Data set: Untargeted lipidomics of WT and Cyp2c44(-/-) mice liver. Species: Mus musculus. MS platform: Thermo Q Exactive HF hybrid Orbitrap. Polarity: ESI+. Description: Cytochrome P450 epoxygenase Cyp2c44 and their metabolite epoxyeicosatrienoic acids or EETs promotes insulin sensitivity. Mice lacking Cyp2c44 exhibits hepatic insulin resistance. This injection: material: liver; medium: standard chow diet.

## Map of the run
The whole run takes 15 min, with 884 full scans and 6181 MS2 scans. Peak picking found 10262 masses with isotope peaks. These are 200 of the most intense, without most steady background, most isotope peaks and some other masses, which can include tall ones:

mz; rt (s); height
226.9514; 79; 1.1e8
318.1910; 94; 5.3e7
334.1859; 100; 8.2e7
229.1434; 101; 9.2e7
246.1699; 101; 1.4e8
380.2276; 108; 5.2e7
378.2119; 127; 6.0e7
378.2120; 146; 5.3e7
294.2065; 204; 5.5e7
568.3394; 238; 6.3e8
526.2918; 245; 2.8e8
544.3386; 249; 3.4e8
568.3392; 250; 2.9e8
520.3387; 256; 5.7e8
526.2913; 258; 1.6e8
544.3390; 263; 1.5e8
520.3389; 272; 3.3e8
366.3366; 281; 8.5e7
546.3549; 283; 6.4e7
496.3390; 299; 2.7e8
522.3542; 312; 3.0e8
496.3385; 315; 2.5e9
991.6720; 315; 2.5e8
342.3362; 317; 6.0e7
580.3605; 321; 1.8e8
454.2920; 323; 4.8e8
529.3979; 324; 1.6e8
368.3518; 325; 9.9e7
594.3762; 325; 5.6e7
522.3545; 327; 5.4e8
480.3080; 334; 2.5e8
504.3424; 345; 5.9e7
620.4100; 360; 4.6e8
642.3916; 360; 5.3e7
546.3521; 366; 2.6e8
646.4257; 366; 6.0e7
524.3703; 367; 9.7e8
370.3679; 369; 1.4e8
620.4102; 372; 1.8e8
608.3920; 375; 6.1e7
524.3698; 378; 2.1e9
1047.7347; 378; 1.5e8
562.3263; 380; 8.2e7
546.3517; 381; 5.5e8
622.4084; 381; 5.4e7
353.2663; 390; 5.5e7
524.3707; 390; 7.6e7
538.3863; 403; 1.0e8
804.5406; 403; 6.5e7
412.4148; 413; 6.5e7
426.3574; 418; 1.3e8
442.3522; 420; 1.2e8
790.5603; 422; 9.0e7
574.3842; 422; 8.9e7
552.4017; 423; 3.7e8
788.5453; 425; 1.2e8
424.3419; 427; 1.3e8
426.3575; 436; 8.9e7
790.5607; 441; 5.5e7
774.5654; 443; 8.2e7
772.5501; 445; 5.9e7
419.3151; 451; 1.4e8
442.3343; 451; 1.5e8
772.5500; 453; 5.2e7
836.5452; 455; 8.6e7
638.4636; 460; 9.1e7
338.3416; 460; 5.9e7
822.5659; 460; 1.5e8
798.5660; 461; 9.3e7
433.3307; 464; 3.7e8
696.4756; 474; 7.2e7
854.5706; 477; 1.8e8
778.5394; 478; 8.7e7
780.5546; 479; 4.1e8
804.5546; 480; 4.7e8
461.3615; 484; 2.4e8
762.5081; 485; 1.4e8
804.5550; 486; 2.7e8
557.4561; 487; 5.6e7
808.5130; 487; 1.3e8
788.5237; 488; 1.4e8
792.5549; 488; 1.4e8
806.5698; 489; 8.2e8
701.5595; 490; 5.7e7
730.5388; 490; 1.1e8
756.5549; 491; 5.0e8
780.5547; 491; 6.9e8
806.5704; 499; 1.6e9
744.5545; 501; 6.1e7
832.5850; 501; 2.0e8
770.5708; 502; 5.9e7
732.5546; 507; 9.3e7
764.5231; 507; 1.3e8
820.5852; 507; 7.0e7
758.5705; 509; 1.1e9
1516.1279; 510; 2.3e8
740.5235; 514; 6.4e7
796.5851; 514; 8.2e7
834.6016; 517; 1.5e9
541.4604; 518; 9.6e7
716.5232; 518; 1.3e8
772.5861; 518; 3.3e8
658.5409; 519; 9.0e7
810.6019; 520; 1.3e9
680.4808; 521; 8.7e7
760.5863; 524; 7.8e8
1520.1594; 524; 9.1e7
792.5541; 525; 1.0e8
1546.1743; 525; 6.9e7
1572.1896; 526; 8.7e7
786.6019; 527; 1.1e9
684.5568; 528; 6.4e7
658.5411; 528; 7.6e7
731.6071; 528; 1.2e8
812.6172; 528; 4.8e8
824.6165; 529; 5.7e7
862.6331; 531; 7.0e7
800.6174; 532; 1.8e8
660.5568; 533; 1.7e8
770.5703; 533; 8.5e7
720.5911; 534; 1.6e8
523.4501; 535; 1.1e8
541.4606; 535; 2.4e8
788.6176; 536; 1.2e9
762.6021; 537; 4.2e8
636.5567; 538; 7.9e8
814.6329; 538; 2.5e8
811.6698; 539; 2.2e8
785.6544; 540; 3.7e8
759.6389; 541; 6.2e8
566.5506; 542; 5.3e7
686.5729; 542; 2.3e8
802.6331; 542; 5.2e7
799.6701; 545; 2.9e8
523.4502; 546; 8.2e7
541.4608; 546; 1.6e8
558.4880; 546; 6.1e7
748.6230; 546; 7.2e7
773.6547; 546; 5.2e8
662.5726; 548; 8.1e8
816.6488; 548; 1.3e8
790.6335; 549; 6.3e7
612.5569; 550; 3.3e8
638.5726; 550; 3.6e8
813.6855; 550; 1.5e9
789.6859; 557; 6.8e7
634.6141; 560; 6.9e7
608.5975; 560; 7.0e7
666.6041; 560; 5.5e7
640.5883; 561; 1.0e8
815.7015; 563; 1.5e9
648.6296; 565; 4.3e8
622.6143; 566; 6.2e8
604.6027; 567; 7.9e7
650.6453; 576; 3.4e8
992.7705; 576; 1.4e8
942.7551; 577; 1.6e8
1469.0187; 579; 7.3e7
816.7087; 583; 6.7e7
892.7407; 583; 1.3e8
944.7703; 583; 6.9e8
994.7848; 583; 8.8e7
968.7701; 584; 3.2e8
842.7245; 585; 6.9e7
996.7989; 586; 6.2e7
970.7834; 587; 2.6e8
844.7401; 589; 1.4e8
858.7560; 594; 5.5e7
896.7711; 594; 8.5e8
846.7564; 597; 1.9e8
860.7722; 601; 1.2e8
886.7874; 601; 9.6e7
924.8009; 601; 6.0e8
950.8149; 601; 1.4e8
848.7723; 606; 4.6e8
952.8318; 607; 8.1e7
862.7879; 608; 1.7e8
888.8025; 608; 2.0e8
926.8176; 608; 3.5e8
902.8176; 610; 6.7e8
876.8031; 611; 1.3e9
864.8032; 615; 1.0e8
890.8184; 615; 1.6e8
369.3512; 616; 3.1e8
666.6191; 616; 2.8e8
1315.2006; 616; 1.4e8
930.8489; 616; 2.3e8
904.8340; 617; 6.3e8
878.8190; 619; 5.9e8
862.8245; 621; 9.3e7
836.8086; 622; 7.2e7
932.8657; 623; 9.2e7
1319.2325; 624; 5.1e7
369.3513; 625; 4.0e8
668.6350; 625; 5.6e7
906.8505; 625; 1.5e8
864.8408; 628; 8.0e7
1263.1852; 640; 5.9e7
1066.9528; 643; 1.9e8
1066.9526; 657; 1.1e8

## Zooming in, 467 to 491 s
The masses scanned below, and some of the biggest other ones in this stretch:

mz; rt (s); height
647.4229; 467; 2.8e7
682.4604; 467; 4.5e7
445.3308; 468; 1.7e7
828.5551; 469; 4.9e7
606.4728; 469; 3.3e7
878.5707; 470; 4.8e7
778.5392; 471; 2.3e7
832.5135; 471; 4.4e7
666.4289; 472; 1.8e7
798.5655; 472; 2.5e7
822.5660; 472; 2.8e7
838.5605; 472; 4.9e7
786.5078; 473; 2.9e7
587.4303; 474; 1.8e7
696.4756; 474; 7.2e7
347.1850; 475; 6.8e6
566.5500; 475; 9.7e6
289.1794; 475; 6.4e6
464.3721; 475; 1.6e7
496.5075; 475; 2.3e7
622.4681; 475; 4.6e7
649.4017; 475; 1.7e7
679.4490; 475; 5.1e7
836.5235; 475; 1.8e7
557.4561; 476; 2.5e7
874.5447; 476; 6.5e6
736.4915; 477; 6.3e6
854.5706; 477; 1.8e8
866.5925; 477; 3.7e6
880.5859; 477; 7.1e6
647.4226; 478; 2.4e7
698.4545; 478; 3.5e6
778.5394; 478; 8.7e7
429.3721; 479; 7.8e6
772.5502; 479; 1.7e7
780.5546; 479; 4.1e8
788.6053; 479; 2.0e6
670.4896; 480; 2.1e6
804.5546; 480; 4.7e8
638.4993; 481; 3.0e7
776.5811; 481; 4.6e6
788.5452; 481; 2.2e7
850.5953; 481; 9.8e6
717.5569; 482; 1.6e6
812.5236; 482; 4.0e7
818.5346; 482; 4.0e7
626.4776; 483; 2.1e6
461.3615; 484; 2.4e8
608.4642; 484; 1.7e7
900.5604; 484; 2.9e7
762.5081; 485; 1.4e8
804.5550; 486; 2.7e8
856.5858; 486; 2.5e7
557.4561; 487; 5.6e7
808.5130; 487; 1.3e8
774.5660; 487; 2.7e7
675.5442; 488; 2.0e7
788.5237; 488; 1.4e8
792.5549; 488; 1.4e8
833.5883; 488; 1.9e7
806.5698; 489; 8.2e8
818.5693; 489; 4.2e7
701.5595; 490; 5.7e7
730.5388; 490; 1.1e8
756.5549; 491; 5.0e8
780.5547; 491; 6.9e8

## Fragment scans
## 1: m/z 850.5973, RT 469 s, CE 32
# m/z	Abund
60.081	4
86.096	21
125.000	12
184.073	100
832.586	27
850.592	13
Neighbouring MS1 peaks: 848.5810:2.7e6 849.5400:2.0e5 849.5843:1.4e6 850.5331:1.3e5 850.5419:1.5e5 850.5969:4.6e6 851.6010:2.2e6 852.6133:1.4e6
Peaks explained: 832.586 C48H83NO8P+, 184.073 C5H15NO4P+, 125.000 C2H6O4P+, 86.096 C5H12N+. Probably PC 40:6;O, C48H84NO9P, as [M+H]+.

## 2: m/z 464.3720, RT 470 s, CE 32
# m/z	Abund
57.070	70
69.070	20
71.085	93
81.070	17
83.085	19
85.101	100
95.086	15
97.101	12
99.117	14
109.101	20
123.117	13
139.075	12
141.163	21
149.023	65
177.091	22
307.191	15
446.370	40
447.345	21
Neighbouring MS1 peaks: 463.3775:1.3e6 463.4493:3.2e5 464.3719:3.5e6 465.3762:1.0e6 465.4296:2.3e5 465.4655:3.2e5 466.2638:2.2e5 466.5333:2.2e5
Assigned product ions: 85.101 C6H13+, 71.085 C5H11+. The ion is C28H50NO4+.

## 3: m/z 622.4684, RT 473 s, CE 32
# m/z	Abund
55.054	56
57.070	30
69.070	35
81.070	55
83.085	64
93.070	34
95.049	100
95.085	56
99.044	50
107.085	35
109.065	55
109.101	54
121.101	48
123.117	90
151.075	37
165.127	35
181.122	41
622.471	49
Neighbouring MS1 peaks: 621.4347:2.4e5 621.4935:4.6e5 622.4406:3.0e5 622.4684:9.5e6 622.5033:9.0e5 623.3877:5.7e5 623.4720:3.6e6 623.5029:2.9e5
Ion formula probably C36H64NO7+.

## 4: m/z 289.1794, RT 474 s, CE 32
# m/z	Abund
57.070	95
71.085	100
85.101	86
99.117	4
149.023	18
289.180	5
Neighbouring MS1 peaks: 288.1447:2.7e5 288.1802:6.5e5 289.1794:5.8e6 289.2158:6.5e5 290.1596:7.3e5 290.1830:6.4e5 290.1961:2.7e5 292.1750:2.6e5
The ion is C18H25O3+. Another ion of the same compound would help confirm this.

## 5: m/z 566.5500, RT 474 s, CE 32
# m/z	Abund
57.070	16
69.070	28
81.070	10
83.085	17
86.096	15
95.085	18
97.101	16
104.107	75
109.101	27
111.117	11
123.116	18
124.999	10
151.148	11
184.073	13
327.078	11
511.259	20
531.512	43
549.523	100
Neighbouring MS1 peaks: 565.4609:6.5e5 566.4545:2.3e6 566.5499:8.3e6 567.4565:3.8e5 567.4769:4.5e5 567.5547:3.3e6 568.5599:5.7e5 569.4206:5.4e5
Fragments: 549.523 C36H69O3+, 531.512 C36H67O2+, 109.101 C8H13+, 95.085 C7H11+, 83.085 C6H11+, 69.070 C5H9+. Ion formula probably C36H72NO3+.

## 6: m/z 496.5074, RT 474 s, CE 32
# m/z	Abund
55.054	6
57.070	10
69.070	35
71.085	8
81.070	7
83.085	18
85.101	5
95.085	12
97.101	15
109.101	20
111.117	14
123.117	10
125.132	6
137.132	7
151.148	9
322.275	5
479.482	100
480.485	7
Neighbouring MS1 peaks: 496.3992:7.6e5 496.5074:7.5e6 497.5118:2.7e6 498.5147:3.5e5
Fragments: 479.482 C32H63O2+, 111.117 C8H15+, 109.101 C8H13+, 97.101 C7H13+, 83.085 C6H11+, 69.070 C5H9+. The ion is C32H66NO2+.

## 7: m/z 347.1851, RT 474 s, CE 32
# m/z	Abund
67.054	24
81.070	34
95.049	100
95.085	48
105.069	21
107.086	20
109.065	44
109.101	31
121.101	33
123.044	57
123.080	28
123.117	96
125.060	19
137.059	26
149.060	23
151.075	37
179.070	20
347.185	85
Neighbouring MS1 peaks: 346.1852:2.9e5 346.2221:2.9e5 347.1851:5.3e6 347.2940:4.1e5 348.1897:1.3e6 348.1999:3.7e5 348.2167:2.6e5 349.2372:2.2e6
Assigned product ions: 123.044 C7H7O2+, 95.085 C7H11+, 95.049 C6H7O+. The ion is C20H27O5+.

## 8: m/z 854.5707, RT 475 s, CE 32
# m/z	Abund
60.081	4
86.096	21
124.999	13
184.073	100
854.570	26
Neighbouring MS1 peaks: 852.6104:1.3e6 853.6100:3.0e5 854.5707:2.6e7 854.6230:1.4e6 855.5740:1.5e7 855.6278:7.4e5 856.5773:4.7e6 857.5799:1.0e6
Peaks explained: 184.073 C5H15NO4P+, 86.096 C5H12N+. Lipid: PC 42:10 (C50H80NO8P, [M+H]+). Only the total of carbons and double bonds is known.

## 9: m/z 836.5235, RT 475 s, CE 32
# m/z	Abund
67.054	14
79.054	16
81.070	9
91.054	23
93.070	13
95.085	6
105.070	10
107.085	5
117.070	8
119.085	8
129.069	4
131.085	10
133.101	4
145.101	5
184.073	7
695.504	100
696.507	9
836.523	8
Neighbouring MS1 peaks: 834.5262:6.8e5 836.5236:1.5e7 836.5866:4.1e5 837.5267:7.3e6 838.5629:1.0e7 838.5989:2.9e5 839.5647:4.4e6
Peaks explained: 91.054 C7H7+, 79.054 C6H7+. The ion is C49H75NO8P+. Likely class: Glycerophospholipids.

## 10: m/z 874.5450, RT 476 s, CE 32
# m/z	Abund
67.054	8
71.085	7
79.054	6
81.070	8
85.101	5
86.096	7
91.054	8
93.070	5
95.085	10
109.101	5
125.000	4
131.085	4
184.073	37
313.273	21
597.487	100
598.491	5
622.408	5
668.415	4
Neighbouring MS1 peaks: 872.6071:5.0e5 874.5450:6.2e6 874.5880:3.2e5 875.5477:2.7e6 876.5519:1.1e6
Fragments: 313.273 C19H37O3+, 184.073 C5H15NO4P+, 95.085 C7H11+, 81.070 C6H9+. The ion is C45H81NO13P+. Likely class: Glycerophospholipids.

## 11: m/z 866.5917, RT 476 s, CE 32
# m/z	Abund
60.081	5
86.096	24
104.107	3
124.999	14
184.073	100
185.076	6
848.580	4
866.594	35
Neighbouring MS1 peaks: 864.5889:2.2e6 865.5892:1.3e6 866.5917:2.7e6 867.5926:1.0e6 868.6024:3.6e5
Peaks explained: 184.073 C5H15NO4P+, 86.096 C5H12N+. A weak lead: PC 40:6;O2, C48H84NO10P, [M+H]+.

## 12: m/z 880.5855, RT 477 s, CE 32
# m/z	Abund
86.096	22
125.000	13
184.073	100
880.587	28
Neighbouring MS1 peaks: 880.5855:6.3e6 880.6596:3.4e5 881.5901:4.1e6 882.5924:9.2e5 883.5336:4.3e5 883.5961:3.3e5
Assigned product ions: 184.073 C5H15NO4P+, 125.000 C2H6O4P+, 86.096 C5H12N+. Fragments are those of a phosphatidylcholine. Mass fits PC 44:11, C52H82NO8P, as [M+H]+.

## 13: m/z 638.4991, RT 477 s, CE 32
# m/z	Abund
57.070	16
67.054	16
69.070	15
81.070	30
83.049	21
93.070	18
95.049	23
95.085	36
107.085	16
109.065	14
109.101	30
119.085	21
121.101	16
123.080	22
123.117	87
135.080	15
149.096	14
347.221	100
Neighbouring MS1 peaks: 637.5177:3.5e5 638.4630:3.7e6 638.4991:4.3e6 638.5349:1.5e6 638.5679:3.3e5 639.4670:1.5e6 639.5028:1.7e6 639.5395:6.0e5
Fragments: 347.221 C21H31O4+, 109.101 C8H13+, 95.085 C7H11+, 81.070 C6H9+. C37H68NO7+; most likely C37H64O7 as [M+NH4]+. No structure assigned.

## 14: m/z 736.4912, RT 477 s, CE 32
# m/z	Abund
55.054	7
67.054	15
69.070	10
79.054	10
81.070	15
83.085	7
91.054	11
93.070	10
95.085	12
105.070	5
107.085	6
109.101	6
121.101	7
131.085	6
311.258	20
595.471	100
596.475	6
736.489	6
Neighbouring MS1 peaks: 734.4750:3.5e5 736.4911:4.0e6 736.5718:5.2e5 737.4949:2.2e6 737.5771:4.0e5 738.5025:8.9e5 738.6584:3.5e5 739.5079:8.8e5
Assigned product ions: 311.258 C19H35O3+, 95.085 C7H11+, 81.070 C6H9+, 67.054 C5H7+. The ion is C41H71NO8P+. Likely class: Glycerophospholipids.

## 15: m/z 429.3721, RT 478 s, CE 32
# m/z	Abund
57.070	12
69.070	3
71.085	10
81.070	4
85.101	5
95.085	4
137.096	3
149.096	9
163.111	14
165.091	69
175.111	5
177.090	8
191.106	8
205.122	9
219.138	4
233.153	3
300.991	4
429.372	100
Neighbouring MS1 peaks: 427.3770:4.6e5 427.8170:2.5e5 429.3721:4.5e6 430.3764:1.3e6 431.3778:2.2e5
Assigned ions: 205.122 C13H17O2+, 165.091 C10H13O2+, 163.111 C11H15O+, 149.096 C10H13O+, 71.085 C5H11+, 57.070 C4H9+. The ion is C29H49O2+. Likely class: Prenol lipids.

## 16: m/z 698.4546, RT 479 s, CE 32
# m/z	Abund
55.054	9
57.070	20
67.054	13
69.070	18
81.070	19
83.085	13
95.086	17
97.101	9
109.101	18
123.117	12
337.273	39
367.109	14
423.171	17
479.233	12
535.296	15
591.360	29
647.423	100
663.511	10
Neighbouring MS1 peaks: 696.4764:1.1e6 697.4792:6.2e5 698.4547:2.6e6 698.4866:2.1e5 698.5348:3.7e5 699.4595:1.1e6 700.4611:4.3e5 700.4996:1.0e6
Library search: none. Formula: undetermined. Fragments with one fitting formula: 109.101 C8H13+, 95.086 C7H11+, 81.070 C6H9+, 69.070 C5H9+, 57.070 C4H9+.

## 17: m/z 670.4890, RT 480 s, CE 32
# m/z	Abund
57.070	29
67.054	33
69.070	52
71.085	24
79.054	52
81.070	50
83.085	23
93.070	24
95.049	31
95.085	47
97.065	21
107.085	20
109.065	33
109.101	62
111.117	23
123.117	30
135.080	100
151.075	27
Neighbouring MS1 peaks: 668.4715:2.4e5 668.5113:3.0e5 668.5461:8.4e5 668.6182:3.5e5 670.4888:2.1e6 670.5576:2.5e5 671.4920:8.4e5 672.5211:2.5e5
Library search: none. Candidate ion formulas, none certain: C37H68NO9+, score 0.57. Assuming C37H68NO9+: peaks explained: 135.080 C9H11O+, 109.101 C8H13+.

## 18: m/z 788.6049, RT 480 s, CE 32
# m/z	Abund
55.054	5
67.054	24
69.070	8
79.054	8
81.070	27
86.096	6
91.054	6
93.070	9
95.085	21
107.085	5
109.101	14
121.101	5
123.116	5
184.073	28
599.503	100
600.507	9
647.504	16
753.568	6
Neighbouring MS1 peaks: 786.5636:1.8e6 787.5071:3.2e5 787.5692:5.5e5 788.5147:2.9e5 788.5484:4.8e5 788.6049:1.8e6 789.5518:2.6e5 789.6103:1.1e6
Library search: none. Formula: undetermined. Fragments with one fitting formula: 109.101 C8H13+, 95.085 C7H11+, 93.070 C7H9+, 81.070 C6H9+, 67.054 C5H7+.

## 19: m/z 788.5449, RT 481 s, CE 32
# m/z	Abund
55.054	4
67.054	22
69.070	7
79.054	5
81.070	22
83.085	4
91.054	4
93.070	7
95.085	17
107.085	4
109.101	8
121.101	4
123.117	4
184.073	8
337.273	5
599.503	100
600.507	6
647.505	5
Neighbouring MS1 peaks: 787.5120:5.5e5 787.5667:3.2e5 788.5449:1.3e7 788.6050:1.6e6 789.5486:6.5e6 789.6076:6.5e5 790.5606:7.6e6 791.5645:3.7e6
Assigned ions: 599.503 C39H67O4+, 95.085 C7H11+, 81.070 C6H9+, 67.054 C5H7+. Fragments are those of a phosphatidylglycerol (or its isomer BMP). Mass fits PG 36:4, C42H75O10P, as [M+NH4]+.

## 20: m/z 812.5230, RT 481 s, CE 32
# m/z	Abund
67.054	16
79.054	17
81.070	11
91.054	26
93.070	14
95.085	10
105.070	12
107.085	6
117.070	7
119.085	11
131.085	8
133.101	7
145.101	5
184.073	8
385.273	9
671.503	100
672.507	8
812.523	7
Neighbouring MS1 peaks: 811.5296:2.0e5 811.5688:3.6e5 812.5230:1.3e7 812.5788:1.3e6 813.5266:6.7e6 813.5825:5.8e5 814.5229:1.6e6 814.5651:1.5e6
Assigned ions: 105.070 C8H9+, 93.070 C7H9+, 91.054 C7H7+, 81.070 C6H9+, 79.054 C6H7+, 67.054 C5H7+. The ion is C47H75NO8P+. Likely class: Glycerophospholipids.

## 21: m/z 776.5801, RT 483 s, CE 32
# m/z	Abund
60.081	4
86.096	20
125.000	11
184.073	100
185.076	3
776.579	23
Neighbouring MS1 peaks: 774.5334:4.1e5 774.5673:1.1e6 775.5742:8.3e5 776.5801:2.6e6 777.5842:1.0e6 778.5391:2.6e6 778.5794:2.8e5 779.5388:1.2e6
Fragment formulas: 184.073 C5H15NO4P+, 125.000 C2H6O4P+, 86.096 C5H12N+, 60.081 C3H10N+. C42H83NO9P+; most likely C42H82NO9P as [M+H]+. No structure assigned. Likely class: Glycerophospholipids.

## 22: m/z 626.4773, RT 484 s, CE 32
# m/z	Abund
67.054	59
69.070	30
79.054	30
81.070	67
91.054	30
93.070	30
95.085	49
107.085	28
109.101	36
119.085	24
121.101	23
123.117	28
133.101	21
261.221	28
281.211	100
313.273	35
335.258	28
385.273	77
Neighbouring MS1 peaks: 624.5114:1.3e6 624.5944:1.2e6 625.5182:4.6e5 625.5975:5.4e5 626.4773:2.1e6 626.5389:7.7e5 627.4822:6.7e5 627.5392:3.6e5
Fragment formulas: 385.273 C25H37O3+, 281.211 C17H29O3+, 109.101 C8H13+, 95.085 C7H11+, 81.070 C6H9+, 67.054 C5H7+. Ion C39H64NO5+; neutral C39H60O5, RDBE 10; structure open.

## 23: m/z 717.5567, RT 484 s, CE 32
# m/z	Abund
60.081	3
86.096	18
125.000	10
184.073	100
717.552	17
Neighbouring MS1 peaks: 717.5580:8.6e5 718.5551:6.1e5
Assigned ions: 184.073 C5H15NO4P+, 125.000 C2H6O4P+, 86.096 C5H12N+. Ion formula probably C39H78N2O7P+.

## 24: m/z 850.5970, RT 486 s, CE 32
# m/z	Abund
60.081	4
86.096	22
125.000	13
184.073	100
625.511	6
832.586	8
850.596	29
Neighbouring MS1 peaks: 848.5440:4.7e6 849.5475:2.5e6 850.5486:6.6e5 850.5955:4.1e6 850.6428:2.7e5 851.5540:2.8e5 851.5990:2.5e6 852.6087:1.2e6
Peaks explained: 184.073 C5H15NO4P+, 86.096 C5H12N+. A weak lead: PC 40:6;O, C48H84NO9P, [M+H]+.

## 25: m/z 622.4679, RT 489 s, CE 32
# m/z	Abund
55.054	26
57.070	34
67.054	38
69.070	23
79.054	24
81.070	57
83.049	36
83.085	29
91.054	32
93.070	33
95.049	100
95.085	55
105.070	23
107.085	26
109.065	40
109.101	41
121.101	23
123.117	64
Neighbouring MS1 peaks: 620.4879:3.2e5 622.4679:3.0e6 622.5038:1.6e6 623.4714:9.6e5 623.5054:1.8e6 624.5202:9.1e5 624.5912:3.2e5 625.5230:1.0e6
Peaks explained: 109.101 C8H13+, 109.065 C7H9O+, 95.085 C7H11+, 95.049 C6H7O+, 81.070 C6H9+, 67.054 C5H7+. Ion formula probably C36H64NO7+.

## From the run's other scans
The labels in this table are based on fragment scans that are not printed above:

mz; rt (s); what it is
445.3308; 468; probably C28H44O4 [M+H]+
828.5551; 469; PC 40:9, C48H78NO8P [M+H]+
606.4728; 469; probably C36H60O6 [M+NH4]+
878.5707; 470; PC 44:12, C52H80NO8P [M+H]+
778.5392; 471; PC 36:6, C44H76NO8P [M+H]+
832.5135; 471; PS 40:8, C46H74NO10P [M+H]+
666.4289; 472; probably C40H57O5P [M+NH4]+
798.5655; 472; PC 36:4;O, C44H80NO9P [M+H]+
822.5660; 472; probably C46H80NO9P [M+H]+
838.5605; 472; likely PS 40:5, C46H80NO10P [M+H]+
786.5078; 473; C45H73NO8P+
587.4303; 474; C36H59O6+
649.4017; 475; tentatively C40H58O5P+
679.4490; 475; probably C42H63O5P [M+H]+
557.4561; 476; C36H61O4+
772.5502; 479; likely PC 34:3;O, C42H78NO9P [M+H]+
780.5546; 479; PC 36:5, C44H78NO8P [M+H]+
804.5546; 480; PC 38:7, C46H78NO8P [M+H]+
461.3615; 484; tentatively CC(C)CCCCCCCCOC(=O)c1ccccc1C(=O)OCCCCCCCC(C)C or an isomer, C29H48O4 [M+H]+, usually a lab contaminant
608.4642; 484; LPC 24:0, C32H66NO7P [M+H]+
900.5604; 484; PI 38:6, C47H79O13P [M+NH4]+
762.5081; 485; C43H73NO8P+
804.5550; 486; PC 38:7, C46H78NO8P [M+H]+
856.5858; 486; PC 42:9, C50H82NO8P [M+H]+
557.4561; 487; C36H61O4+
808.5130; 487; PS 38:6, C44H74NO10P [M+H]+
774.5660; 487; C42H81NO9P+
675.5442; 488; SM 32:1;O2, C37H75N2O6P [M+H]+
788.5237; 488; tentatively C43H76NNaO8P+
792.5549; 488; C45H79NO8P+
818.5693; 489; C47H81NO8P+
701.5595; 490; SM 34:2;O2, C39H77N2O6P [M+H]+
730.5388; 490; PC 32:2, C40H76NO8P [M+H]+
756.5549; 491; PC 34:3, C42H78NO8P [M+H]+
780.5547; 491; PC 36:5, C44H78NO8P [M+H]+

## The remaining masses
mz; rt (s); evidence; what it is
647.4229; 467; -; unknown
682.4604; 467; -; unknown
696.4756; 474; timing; probably [M+NH4]+ of the molecule that gives 679.4490 (C42H63O5P)
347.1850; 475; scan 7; C20H27O5+
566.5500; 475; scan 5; tentatively C36H72NO3+
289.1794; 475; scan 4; probably C18H25O3+
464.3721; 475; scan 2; C28H50NO4+
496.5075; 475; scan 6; C32H66NO2+
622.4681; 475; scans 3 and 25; tentatively C36H64NO7+
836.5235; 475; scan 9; C49H75NO8P+
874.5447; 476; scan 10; C45H81NO13P+
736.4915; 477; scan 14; C41H71NO8P+
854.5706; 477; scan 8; PC 42:10, C50H80NO8P [M+H]+
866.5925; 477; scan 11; tentatively PC 40:6;O2, C48H84NO10P [M+H]+
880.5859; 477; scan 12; PC 44:11, C52H82NO8P [M+H]+
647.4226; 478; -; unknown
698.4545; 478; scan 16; unknown
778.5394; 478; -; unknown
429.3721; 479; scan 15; C29H49O2+
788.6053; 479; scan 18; unknown
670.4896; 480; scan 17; unknown
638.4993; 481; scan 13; probably C37H64O7 [M+NH4]+
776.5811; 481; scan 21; probably C42H82NO9P [M+H]+
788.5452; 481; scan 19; PG 36:4 or its isomer BMP, C42H75O10P [M+NH4]+
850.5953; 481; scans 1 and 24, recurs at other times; likely PC 40:6;O, C48H84NO9P [M+H]+ (perhaps background, or a peak's tail)
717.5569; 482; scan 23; tentatively C39H78N2O7P+
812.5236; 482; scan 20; C47H75NO8P+
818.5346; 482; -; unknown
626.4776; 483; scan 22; C39H64NO5+
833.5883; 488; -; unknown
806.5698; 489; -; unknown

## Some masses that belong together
- At 475 s, 2 masses probably come from one molecule, C42H63O5P: 679.4490 [M+H]+ and 696.4756 [M+NH4]+.